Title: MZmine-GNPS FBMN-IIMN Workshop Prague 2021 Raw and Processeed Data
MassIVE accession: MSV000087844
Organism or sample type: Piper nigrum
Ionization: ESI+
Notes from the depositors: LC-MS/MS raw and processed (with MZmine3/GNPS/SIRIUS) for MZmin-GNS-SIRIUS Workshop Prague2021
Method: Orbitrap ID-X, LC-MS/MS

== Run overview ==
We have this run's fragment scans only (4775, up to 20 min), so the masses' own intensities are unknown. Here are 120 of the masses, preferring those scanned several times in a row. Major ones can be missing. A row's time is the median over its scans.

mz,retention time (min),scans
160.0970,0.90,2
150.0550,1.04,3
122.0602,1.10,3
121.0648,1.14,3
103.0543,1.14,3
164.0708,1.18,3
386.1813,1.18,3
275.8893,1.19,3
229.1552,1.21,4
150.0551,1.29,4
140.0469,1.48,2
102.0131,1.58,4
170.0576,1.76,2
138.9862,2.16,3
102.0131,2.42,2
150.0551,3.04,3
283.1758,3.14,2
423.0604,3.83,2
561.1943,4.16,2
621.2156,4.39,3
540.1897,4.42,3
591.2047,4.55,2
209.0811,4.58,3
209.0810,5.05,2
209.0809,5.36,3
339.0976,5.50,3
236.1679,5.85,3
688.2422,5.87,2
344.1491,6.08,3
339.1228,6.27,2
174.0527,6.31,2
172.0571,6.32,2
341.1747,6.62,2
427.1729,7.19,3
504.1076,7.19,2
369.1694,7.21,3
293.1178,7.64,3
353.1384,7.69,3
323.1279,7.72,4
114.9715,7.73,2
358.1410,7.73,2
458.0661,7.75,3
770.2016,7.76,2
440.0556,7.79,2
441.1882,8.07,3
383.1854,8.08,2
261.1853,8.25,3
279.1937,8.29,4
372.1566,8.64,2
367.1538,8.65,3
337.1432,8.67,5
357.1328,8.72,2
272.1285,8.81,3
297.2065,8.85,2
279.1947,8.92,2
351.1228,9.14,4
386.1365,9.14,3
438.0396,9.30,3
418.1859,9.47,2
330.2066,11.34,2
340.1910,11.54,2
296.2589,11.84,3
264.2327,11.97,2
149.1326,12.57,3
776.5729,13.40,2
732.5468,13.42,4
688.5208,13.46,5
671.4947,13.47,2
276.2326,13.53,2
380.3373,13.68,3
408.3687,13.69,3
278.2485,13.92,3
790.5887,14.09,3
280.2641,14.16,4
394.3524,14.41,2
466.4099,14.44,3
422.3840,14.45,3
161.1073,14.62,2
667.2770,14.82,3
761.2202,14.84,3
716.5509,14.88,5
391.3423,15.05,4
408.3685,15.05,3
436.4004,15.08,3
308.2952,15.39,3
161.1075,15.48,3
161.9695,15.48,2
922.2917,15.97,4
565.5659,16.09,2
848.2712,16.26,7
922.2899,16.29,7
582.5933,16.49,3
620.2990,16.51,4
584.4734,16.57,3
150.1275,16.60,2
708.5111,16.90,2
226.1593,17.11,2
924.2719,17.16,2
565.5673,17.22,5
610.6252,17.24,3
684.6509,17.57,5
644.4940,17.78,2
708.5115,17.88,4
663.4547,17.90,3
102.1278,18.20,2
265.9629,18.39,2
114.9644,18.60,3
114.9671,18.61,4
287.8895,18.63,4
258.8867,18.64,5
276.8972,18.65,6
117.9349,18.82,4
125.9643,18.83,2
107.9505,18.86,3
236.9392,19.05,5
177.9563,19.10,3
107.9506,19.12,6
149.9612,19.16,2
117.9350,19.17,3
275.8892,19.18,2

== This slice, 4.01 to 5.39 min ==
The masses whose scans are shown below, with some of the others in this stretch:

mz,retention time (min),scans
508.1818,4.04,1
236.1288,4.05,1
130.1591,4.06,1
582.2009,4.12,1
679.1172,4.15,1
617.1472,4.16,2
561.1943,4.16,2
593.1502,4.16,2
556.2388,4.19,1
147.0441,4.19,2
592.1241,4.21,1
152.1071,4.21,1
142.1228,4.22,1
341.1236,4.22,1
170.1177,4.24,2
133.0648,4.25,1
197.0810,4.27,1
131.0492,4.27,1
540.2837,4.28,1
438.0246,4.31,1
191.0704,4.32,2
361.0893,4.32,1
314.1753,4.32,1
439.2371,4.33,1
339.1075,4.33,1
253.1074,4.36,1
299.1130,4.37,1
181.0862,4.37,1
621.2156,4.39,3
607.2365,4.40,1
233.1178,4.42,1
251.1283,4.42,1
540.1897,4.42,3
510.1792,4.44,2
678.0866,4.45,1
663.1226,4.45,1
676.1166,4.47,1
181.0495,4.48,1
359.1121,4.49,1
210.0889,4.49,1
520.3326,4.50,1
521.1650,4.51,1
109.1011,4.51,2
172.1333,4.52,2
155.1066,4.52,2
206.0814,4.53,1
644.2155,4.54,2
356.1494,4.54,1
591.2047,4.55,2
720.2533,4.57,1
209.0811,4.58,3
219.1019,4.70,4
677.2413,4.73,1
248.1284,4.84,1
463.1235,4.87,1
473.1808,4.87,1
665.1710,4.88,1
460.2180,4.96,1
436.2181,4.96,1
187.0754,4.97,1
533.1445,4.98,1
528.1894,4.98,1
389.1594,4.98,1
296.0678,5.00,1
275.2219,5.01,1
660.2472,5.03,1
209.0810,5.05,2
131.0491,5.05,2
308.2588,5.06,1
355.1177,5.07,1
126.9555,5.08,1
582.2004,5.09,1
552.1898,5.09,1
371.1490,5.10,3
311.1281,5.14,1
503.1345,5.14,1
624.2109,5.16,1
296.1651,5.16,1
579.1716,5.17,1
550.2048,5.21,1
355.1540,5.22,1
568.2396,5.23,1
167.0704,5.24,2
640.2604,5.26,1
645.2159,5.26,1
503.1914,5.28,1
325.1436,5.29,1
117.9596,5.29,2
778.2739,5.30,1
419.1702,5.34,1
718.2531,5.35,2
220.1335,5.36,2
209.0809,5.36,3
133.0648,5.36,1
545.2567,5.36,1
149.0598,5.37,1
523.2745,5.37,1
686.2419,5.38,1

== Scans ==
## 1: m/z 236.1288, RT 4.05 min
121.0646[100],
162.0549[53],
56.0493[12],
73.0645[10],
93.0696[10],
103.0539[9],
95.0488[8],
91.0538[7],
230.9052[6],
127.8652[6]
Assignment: Ion C13H18NO3+, likely [M+H]+ of C13H17NO3; structure open.
Peak formulas, by exact mass: 162.0549 C9H8NO2+ (C4H10O lost); 121.0646 C8H9O+; 103.0539 C8H7+; 95.0488 C6H7O+; 93.0696 C7H9+; 91.0538 C7H7+; 73.0645 C4H9O+; 56.0493 C3H6N+

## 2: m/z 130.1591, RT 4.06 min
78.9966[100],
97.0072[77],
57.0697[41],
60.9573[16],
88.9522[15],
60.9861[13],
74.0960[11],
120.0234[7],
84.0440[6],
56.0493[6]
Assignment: Ion formula probably C8H20N+. Some main peaks are unassigned, so the spectrum may be mixed.

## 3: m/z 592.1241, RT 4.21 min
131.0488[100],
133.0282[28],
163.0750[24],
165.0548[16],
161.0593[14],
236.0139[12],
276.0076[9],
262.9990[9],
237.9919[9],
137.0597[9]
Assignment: Low-mass fragments fit 137.0597 C8H9O2+. Formula: undetermined. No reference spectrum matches.

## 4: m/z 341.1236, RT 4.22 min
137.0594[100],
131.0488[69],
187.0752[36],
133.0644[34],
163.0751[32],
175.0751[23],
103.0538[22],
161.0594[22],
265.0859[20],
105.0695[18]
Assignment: Ion formula probably C16H21O8+.
Peak formulas, by exact mass: 187.0752 C12H11O2+; 175.0751 C11H11O2+; 163.0751 C10H11O2+; 161.0594 C10H9O2+; 137.0594 C8H9O2+; 133.0644 C9H9O+; 131.0488 C9H7O+; 105.0695 C8H9+; 103.0538 C8H7+

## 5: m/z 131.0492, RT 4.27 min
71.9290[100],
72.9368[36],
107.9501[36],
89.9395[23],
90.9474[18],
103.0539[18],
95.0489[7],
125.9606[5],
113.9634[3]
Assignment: Composition C9H7O+; not identified further. Some main peaks are unassigned, so the spectrum may be mixed.

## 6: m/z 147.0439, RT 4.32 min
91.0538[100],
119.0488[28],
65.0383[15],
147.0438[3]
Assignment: Composition C9H7O2+; not identified further. May be an in-source fragment.
Peak formulas, by exact mass: 147.0438 C9H7O2+ (precursor); 119.0488 C8H7O+ (CO lost); 91.0538 C7H7+ (C2O2 lost); 65.0383 C5H5+ (C4H2O2 lost)

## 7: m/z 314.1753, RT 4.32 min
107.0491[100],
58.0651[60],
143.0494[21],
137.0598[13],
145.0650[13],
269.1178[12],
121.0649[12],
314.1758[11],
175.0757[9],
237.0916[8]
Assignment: Lotusine, COc1cc2c(cc1O)CC[N+](C)(C)C2Cc1ccc(O)cc1 or a close isomer (C19H24NO3, [M]+). Class: Isoquinolines and derivatives.
Peak formulas, by exact mass: 314.1758 C19H24NO3+ (precursor); 175.0757 C11H11O2+; 145.0650 C10H9O+; 143.0494 C10H7O+; 137.0598 C8H9O2+; 121.0649 C8H9O+; 107.0491 C7H7O+; 58.0651 C3H8N+
Structure candidates, most likely first: Lotusine, COc1cc2c(cc1O)CC[N+](C)(C)C2Cc1ccc(O)cc1 as [M]+: 0.18; Magnocurarine, COc1cc2c(cc1O)C(Cc1ccc([O-])cc1)[N+](C)(C)CC2 as [M]+: 0.12; Oblongine, COc1ccc2c(c1O)C(Cc1ccc(O)cc1)[N+](C)(C)CC2 as [M]+: 0.08; not listed: 0.62

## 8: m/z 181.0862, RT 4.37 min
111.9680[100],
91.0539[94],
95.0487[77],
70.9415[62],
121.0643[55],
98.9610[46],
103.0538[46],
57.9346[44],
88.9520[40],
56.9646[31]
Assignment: Composition C10H13O3+; not identified further.
Peak formulas, by exact mass: 121.0643 C8H9O+ (C2H4O2 lost); 103.0538 C8H7+ (C2H6O3 lost); 95.0487 C6H7O+ (C4H6O2 lost); 91.0539 C7H7+ (C3H6O3 lost)

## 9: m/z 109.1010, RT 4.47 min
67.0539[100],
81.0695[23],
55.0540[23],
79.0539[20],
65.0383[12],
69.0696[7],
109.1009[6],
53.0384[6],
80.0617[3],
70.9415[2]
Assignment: Composition C8H13+; not identified further.
Peak formulas, by exact mass: 109.1009 C8H13+ (precursor); 81.0695 C6H9+ (C2H4 lost); 79.0539 C6H7+ (C2H6 lost); 69.0696 C5H9+ (C3H4 lost); 67.0539 C5H7+ (C3H6 lost); 65.0383 C5H5+ (C3H8 lost); 55.0540 C4H7+ (C4H6 lost); 53.0384 C4H5+ (C4H8 lost)

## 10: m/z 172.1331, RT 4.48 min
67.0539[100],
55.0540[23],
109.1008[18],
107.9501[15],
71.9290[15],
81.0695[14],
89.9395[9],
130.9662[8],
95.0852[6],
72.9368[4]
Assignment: Composition C9H18NO2+; not identified further.
Peak formulas, by exact mass: 109.1008 C8H13+ (CH5NO2 lost); 95.0852 C7H11+ (C2H7NO2 lost); 81.0695 C6H9+ (C3H9NO2 lost); 67.0539 C5H7+; 55.0540 C4H7+

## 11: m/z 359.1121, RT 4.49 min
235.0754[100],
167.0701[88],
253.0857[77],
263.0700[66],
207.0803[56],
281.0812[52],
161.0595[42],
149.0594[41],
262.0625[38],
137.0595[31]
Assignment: Ion C19H19O7+, likely [M+H]+ of C19H18O7; structure open.
Peak formulas, by exact mass: 263.0700 C17H11O3+; 262.0625 C17H10O3+•; 253.0857 C16H13O3+; 235.0754 C16H11O2+; 207.0803 C15H11O+; 167.0701 C9H11O3+; 161.0595 C10H9O2+; 149.0594 C9H9O2+; 137.0595 C8H9O2+
Structure candidates for C19H18O7 [M+H]+, most likely first: COc1cc(C=C2CC(c3ccc(O)c(O)c3)OC2=O)cc(OC)c1O: 0.40; not listed: 0.60

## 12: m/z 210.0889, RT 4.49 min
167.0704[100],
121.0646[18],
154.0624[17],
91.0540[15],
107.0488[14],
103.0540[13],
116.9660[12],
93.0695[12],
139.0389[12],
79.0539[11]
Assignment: Candidate ion formulas, none certain: C7H17NO4P+, score 0.52. Assuming C7H17NO4P+: assigned ions: 154.0624 C4H13NO3P+, 107.0488 C7H7O+, 93.0695 C7H9+, 91.0540 C7H7+, 79.0539 C6H7+. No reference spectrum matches. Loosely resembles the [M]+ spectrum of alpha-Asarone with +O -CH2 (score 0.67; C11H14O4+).

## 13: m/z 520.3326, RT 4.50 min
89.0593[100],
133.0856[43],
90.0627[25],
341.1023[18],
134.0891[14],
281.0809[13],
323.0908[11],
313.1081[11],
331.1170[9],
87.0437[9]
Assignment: Tentatively undecaethylene glycol, OCCOCCOCCOCCOCCOCCOCCOCCOCCOCCOCCO (C22H46O12, [M+NH4]+). Class: Organooxygen compounds.
Peak formulas, by exact mass: 133.0856 C6H13O3+; 89.0593 C4H9O2+; 87.0437 C4H7O2+
Structure candidates for C22H46O12 [M+NH4]+, most likely first: undecaethylene glycol, OCCOCCOCCOCCOCCOCCOCCOCCOCCOCCOCCO: 0.60; not listed: 0.40

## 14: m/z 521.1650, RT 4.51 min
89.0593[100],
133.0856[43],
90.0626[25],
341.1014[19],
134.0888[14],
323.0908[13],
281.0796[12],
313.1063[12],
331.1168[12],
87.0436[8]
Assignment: Losses from the precursor: C6H12O6 to 341.1014. Candidate ion formulas, none certain: C25H29O12+, score 0.84. Assuming C25H29O12+: assigned product ions: 341.1014 C19H17O6+, 331.1168 C18H19O6+, 323.0908 C19H15O5+, 313.1063 C18H17O5+, 281.0796 C17H13O4+, 133.0856 C6H13O3+, 89.0593 C4H9O2+, 87.0436 C4H7O2+. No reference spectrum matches.

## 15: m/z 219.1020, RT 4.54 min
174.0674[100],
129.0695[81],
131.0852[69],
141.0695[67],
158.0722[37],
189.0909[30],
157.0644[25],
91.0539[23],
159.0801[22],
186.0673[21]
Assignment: Composition C13H15O3+; not identified further.
Peak formulas, by exact mass: 189.0909 C12H13O2+ (CH2O lost); 186.0673 C12H10O2+•; 174.0674 C11H10O2+•; 159.0801 C11H11O+ (C2H4O2 lost); 158.0722 C11H10O+•; 157.0644 C11H9O+ (C2H6O2 lost); 141.0695 C11H9+ (C2H6O3 lost); 131.0852 C10H11+ (C3H4O3 lost); 129.0695 C10H9+ (C3H6O3 lost); 91.0539 C7H7+

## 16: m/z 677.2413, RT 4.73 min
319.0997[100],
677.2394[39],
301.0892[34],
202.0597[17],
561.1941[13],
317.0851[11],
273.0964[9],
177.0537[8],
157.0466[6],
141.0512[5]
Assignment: Ion C31H42NaO15+, likely [M+Na]+ of C31H42O15; structure open.
Peak formulas, by exact mass: 677.2394 C31H42NaO15+ (precursor); 319.0997 C11H20NaO9+; 317.0851 C13H17O9+; 301.0892 C11H18NaO8+; 273.0964 C12H17O7+; 202.0597 C10H11NaO3+•; 177.0537 C10H9O3+; 157.0466 C5H10NaO4+; 141.0512 C5H10NaO3+

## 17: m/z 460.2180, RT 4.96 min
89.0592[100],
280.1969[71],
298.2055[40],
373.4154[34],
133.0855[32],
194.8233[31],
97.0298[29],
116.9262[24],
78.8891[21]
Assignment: Low-mass fragments fit 133.0855 C6H13O3+, 89.0592 C4H9O2+. Possible markers: 133.0855 (polyethylene glycol unit), 89.0592 (polyethylene glycol unit). Formula: undetermined. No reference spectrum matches.

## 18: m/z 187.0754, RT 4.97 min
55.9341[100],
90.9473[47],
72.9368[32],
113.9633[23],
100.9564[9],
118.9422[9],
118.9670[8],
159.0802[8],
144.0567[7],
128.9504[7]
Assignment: Reads as inorganic or metal-containing ion.

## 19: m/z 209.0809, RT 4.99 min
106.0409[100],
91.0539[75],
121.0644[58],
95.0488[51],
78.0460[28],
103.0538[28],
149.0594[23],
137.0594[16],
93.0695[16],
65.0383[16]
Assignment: Composition C11H13O4+; not identified further.
Peak formulas, by exact mass: 149.0594 C9H9O2+ (C2H4O2 lost); 137.0594 C8H9O2+ (C3H4O2 lost); 121.0644 C8H9O+ (C3H4O3 lost); 106.0409 C7H6O+•; 103.0538 C8H7+; 95.0488 C6H7O+; 93.0695 C7H9+; 91.0539 C7H7+; 78.0460 C6H6+•; 65.0383 C5H5+

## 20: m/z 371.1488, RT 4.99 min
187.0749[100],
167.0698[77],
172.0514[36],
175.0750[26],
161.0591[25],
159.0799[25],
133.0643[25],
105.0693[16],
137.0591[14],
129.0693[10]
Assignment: Ion formula probably C21H23O6+.
Peak formulas, by exact mass: 187.0749 C12H11O2+; 175.0750 C11H11O2+; 172.0514 C11H8O2+•; 167.0698 C9H11O3+; 161.0591 C10H9O2+; 159.0799 C11H11O+; 137.0591 C8H9O2+; 133.0643 C9H9O+; 129.0693 C10H9+; 105.0693 C8H9+

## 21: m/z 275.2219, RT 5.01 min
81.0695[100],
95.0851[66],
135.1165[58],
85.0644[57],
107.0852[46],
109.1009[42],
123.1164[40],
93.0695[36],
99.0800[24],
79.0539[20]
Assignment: Ion C15H31O4+, likely [M+H]+ of C15H30O4; structure open.
Peak formulas, by exact mass: 135.1165 C10H15+; 123.1164 C9H15+; 109.1009 C8H13+; 107.0852 C8H11+; 99.0800 C6H11O+; 95.0851 C7H11+; 93.0695 C7H9+; 85.0644 C5H9O+; 81.0695 C6H9+; 79.0539 C6H7+

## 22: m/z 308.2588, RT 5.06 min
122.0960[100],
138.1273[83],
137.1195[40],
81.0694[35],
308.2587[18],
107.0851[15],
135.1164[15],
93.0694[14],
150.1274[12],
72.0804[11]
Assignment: Composition C19H34NO2+; not identified further.
Peak formulas, by exact mass: 308.2587 C19H34NO2+ (precursor); 150.1274 C10H16N+; 138.1273 C9H16N+; 135.1164 C10H15+; 122.0960 C8H12N+; 107.0851 C8H11+; 93.0694 C7H9+; 81.0694 C6H9+; 72.0804 C4H10N+

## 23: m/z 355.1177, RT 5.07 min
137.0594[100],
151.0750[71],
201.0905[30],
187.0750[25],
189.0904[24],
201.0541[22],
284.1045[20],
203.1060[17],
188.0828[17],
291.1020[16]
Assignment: Ion formula probably C20H19O6+.
Peak formulas, by exact mass: 284.1045 C17H16O4+•; 203.1060 C13H15O2+; 201.0905 C13H13O2+; 201.0541 C12H9O3+; 189.0904 C12H13O2+; 188.0828 C12H12O2+•; 187.0750 C12H11O2+; 151.0750 C9H11O2+; 137.0594 C8H9O2+

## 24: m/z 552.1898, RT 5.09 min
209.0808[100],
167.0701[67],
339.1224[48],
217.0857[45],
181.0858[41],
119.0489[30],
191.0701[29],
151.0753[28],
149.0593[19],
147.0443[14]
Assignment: Low-mass fragments fit 167.0701 C9H11O3+, 151.0753 C9H11O2+. Formula: undetermined. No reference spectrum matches.

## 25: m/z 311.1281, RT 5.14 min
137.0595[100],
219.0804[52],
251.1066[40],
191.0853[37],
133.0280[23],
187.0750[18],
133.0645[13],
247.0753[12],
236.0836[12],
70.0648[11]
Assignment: Level 4: C19H19O4+.
Peak formulas, by exact mass: 251.1066 C17H15O2+ (C2H4O2 lost); 247.0753 C17H11O2+; 219.0804 C16H11O+ (C3H8O3 lost); 191.0853 C15H11+; 187.0750 C12H11O2+; 137.0595 C8H9O2+; 133.0645 C9H9O+; 133.0280 C8H5O2+

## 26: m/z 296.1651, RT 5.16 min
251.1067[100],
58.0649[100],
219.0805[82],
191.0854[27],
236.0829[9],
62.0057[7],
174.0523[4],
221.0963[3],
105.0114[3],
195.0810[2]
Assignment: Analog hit: Magnoflorine | COc1ccc2c(c1O)-c1c(O)c(OC)cc3c1C(C2)[N+](C)(C)CC3 | [M]+ | delta -46.0055 | -CH2O2. That gives C19H22NO2+. The scaffold is a hypothesis.
Peak formulas, by exact mass: 251.1067 C17H15O2+ (C2H7N lost); 219.0805 C16H11O+; 191.0854 C15H11+; 58.0649 C3H8N+

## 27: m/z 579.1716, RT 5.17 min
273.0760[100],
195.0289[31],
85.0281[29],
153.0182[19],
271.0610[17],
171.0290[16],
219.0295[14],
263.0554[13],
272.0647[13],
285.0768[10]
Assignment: Ion C27H31O14+, likely [M+H]+ of C27H30O14; structure open. Class: Flavonoids.
Peak formulas, by exact mass: 273.0760 C15H13O5+; 195.0289 C9H7O5+; 171.0290 C7H7O5+; 153.0182 C7H5O4+; 85.0281 C4H5O2+

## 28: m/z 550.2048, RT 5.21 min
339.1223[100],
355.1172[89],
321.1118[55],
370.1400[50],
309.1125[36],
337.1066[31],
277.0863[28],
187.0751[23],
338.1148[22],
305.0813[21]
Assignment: Losses from the precursor: C6H12O6 to 370.1400. Candidate ion formulas, none certain: C28H33NNaO9+, score 0.25. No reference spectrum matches.

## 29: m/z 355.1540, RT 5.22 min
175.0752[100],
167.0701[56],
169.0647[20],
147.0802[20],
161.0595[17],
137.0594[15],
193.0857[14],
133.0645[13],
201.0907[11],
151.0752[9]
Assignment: Composition C21H23O5+; not identified further.
Peak formulas, by exact mass: 201.0907 C13H13O2+; 193.0857 C11H13O3+; 175.0752 C11H11O2+; 169.0647 C12H9O+; 167.0701 C9H11O3+; 161.0595 C10H9O2+; 151.0752 C9H11O2+; 147.0802 C10H11O+; 137.0594 C8H9O2+; 133.0645 C9H9O+

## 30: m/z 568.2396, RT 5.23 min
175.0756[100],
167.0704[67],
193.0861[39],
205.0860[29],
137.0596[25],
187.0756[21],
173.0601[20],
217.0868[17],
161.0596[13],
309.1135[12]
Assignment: Ion C27H38NO12+, likely [M+NH4]+ of C27H34O12; structure open. Class: Lignan glycosides.
Peak formulas, by exact mass: 309.1135 C22H15NO+•; 205.0860 C12H13O3+; 193.0861 C11H13O3+; 187.0756 C12H11O2+; 175.0756 C11H11O2+; 173.0601 C11H9O2+; 167.0704 C9H11O3+; 161.0596 C10H9O2+; 137.0596 C8H9O2+
Structure candidates for C27H34O12 [M+NH4]+, most likely first: Eucommin A, COc1cc(C2OCC3C(c4cc(OC)c(OC5OC(CO)C(O)C(O)C5O)c(OC)c4)OCC23)ccc1O: 0.10; Isoeucommin A, COc1cc(C2OCC3C(c4cc(OC)c(O)c(OC)c4)OCC23)ccc1OC1OC(CO)C(O)C(O)C1O: 0.09; not listed: 0.81

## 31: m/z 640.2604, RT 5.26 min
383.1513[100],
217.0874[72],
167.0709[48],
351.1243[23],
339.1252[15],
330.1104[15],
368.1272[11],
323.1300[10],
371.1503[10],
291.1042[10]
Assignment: Composition C30H42NO14+; not identified further.

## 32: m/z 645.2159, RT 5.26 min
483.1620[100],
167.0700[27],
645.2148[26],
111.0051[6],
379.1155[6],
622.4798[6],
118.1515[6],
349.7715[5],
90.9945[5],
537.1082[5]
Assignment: Ion C30H38NaO14+, likely [M+Na]+ of C30H38O14; structure open.
Peak formulas, by exact mass: 645.2148 C30H38NaO14+ (precursor); 483.1620 C24H28NaO9+; 167.0700 C9H11O3+; 111.0051 C3H4NaO3+

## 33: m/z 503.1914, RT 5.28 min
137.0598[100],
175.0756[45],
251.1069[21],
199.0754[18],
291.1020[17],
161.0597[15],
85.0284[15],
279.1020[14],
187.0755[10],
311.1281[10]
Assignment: Composition C26H31O10+; not identified further.
Peak formulas, by exact mass: 311.1281 C19H19O4+; 251.1069 C17H15O2+; 199.0754 C13H11O2+; 187.0755 C12H11O2+; 175.0756 C11H11O2+; 161.0597 C10H9O2+; 137.0598 C8H9O2+; 85.0284 C4H5O2+

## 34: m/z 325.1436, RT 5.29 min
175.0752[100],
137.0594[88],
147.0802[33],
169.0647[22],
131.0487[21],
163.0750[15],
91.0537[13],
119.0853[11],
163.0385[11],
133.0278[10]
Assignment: Composition C20H21O4+; not identified further.
Peak formulas, by exact mass: 175.0752 C11H11O2+; 169.0647 C12H9O+; 163.0750 C10H11O2+; 163.0385 C9H7O3+; 147.0802 C10H11O+; 137.0594 C8H9O2+; 133.0278 C8H5O2+; 131.0487 C9H7O+; 119.0853 C9H11+; 91.0537 C7H7+

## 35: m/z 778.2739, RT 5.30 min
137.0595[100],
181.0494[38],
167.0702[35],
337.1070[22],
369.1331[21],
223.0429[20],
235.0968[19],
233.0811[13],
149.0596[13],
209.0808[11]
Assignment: Low-mass fragments fit 167.0702 C9H11O3+, 137.0595 C8H9O2+. Formula: undetermined. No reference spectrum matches.

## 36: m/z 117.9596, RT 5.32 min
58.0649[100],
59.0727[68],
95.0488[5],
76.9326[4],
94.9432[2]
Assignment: Formula: undetermined. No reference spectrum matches.

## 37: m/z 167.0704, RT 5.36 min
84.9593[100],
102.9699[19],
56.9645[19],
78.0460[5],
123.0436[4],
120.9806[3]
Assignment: Composition C9H11O3+; not identified further. May be an in-source fragment. Some main peaks are unassigned, so the spectrum may be mixed.

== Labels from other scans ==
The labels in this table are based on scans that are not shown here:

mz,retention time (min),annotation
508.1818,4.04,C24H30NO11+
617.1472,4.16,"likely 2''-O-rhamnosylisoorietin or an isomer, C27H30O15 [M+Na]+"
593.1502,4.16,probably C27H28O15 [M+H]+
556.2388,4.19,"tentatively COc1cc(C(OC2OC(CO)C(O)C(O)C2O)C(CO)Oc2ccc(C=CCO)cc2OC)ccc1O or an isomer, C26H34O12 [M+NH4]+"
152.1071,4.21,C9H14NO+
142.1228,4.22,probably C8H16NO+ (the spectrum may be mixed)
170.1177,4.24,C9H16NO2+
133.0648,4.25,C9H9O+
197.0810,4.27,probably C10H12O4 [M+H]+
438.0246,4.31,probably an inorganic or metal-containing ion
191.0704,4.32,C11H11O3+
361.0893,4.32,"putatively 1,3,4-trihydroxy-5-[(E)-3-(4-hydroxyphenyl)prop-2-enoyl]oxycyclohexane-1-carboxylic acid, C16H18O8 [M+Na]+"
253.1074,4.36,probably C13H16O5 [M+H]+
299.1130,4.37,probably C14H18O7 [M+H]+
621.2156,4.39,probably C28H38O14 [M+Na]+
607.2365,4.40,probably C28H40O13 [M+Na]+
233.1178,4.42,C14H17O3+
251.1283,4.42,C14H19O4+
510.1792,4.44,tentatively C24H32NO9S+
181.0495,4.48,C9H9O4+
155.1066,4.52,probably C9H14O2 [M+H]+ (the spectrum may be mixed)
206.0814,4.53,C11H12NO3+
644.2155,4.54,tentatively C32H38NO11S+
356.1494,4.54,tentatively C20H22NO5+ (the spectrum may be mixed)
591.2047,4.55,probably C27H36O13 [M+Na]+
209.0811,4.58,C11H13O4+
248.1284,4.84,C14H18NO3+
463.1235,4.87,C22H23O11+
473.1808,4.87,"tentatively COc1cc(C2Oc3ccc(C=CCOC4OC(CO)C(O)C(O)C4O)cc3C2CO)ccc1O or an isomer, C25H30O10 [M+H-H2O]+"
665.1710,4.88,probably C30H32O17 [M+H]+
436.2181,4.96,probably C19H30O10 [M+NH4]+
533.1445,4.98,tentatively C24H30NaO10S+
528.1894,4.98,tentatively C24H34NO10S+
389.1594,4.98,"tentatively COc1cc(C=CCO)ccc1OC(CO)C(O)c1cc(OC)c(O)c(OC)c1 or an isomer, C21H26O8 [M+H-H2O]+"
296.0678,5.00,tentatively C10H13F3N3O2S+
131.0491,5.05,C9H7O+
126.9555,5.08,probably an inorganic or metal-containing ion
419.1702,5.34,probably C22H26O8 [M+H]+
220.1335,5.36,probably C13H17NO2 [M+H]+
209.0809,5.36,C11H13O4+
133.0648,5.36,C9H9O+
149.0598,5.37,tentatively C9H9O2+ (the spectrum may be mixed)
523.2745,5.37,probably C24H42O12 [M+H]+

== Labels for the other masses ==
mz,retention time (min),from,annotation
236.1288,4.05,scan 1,probably C13H17NO3 [M+H]+
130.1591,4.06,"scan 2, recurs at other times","tentatively C8H20N+ (the spectrum may be mixed) (perhaps background, or a peak's tail)"
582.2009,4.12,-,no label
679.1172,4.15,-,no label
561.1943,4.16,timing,probably [M+Na]+ of the molecule that gives 556.2388 (C26H34O12)
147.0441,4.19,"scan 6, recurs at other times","C9H7O2+ (perhaps background, or a peak's tail)"
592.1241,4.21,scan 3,no label
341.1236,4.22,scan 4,tentatively C16H21O8+
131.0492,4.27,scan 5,probably C9H7O+ (the spectrum may be mixed)
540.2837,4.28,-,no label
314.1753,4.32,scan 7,"Lotusine or an isomer, C19H24NO3 [M]+"
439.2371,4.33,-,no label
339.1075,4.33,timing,probably [M+H]+ of the molecule that gives 361.0893 (C16H18O8)
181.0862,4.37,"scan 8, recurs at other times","C10H13O3+ (perhaps background, or a peak's tail)"
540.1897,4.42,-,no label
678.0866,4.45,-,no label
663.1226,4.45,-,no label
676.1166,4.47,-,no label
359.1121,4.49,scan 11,probably C19H18O7 [M+H]+
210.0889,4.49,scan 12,no label
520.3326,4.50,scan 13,"tentatively undecaethylene glycol, C22H46O12 [M+NH4]+, usually a lab contaminant"
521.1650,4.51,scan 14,no label
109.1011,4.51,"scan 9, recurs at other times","C8H13+ (perhaps background, or a peak's tail)"
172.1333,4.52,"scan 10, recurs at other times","C9H18NO2+ (perhaps background, or a peak's tail)"
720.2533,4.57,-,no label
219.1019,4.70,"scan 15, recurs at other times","C13H15O3+ (perhaps background, or a peak's tail)"
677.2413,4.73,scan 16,probably C31H42O15 [M+Na]+
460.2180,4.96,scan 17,no label
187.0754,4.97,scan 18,probably an inorganic or metal-containing ion
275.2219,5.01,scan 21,probably C15H30O4 [M+H]+
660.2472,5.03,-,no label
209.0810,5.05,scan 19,C11H13O4+
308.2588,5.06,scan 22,C19H34NO2+
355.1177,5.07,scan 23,tentatively C20H19O6+
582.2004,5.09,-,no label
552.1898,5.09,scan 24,no label
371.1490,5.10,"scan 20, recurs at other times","tentatively C21H23O6+ (perhaps background, or a peak's tail)"
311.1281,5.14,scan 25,C19H19O4+
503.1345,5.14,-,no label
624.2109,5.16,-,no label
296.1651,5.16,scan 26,C19H22NO2+
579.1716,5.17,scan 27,probably C27H30O14 [M+H]+
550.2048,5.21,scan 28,no label
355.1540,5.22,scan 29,C21H23O5+
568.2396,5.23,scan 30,probably C27H34O12 [M+NH4]+
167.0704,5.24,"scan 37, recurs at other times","probably C9H11O3+ (the spectrum may be mixed) (perhaps background, or a peak's tail)"
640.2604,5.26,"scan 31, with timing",probably [M+NH4]+ of the molecule that gives 645.2159 (C30H38O14)
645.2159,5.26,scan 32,probably C30H38O14 [M+Na]+
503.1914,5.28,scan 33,C26H31O10+
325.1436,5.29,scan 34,C20H21O4+
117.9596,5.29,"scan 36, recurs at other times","no label (perhaps background, or a peak's tail)"
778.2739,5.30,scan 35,no label
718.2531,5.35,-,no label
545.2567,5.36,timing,probably [M+Na]+ of the molecule that gives 523.2745 (C24H42O12)
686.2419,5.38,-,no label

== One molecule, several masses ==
- At 4.19 min, 2 masses probably come from one molecule, tentatively COc1cc(C(OC2OC(CO)C(O)C(O)C2O)C(CO)Oc2ccc(C=CCO)cc2OC)ccc1O or an isomer (C26H34O12): 556.2388 [M+NH4]+ and 561.1943 [M+Na]+.
- At 4.32 min, 2 masses probably come from one molecule, putatively 1,3,4-trihydroxy-5-[(E)-3-(4-hydroxyphenyl)prop-2-enoyl]oxycyclohexane-1-carboxylic acid (C16H18O8): 361.0893 [M+Na]+ and 339.1075 [M+H]+.
- At 5.26 min, 2 masses probably come from one molecule, C30H38O14: 645.2159 [M+Na]+ and 640.2604 [M+NH4]+.
- At 5.37 min, 2 masses probably come from one molecule, C24H42O12: 523.2745 [M+H]+ and 545.2567 [M+Na]+.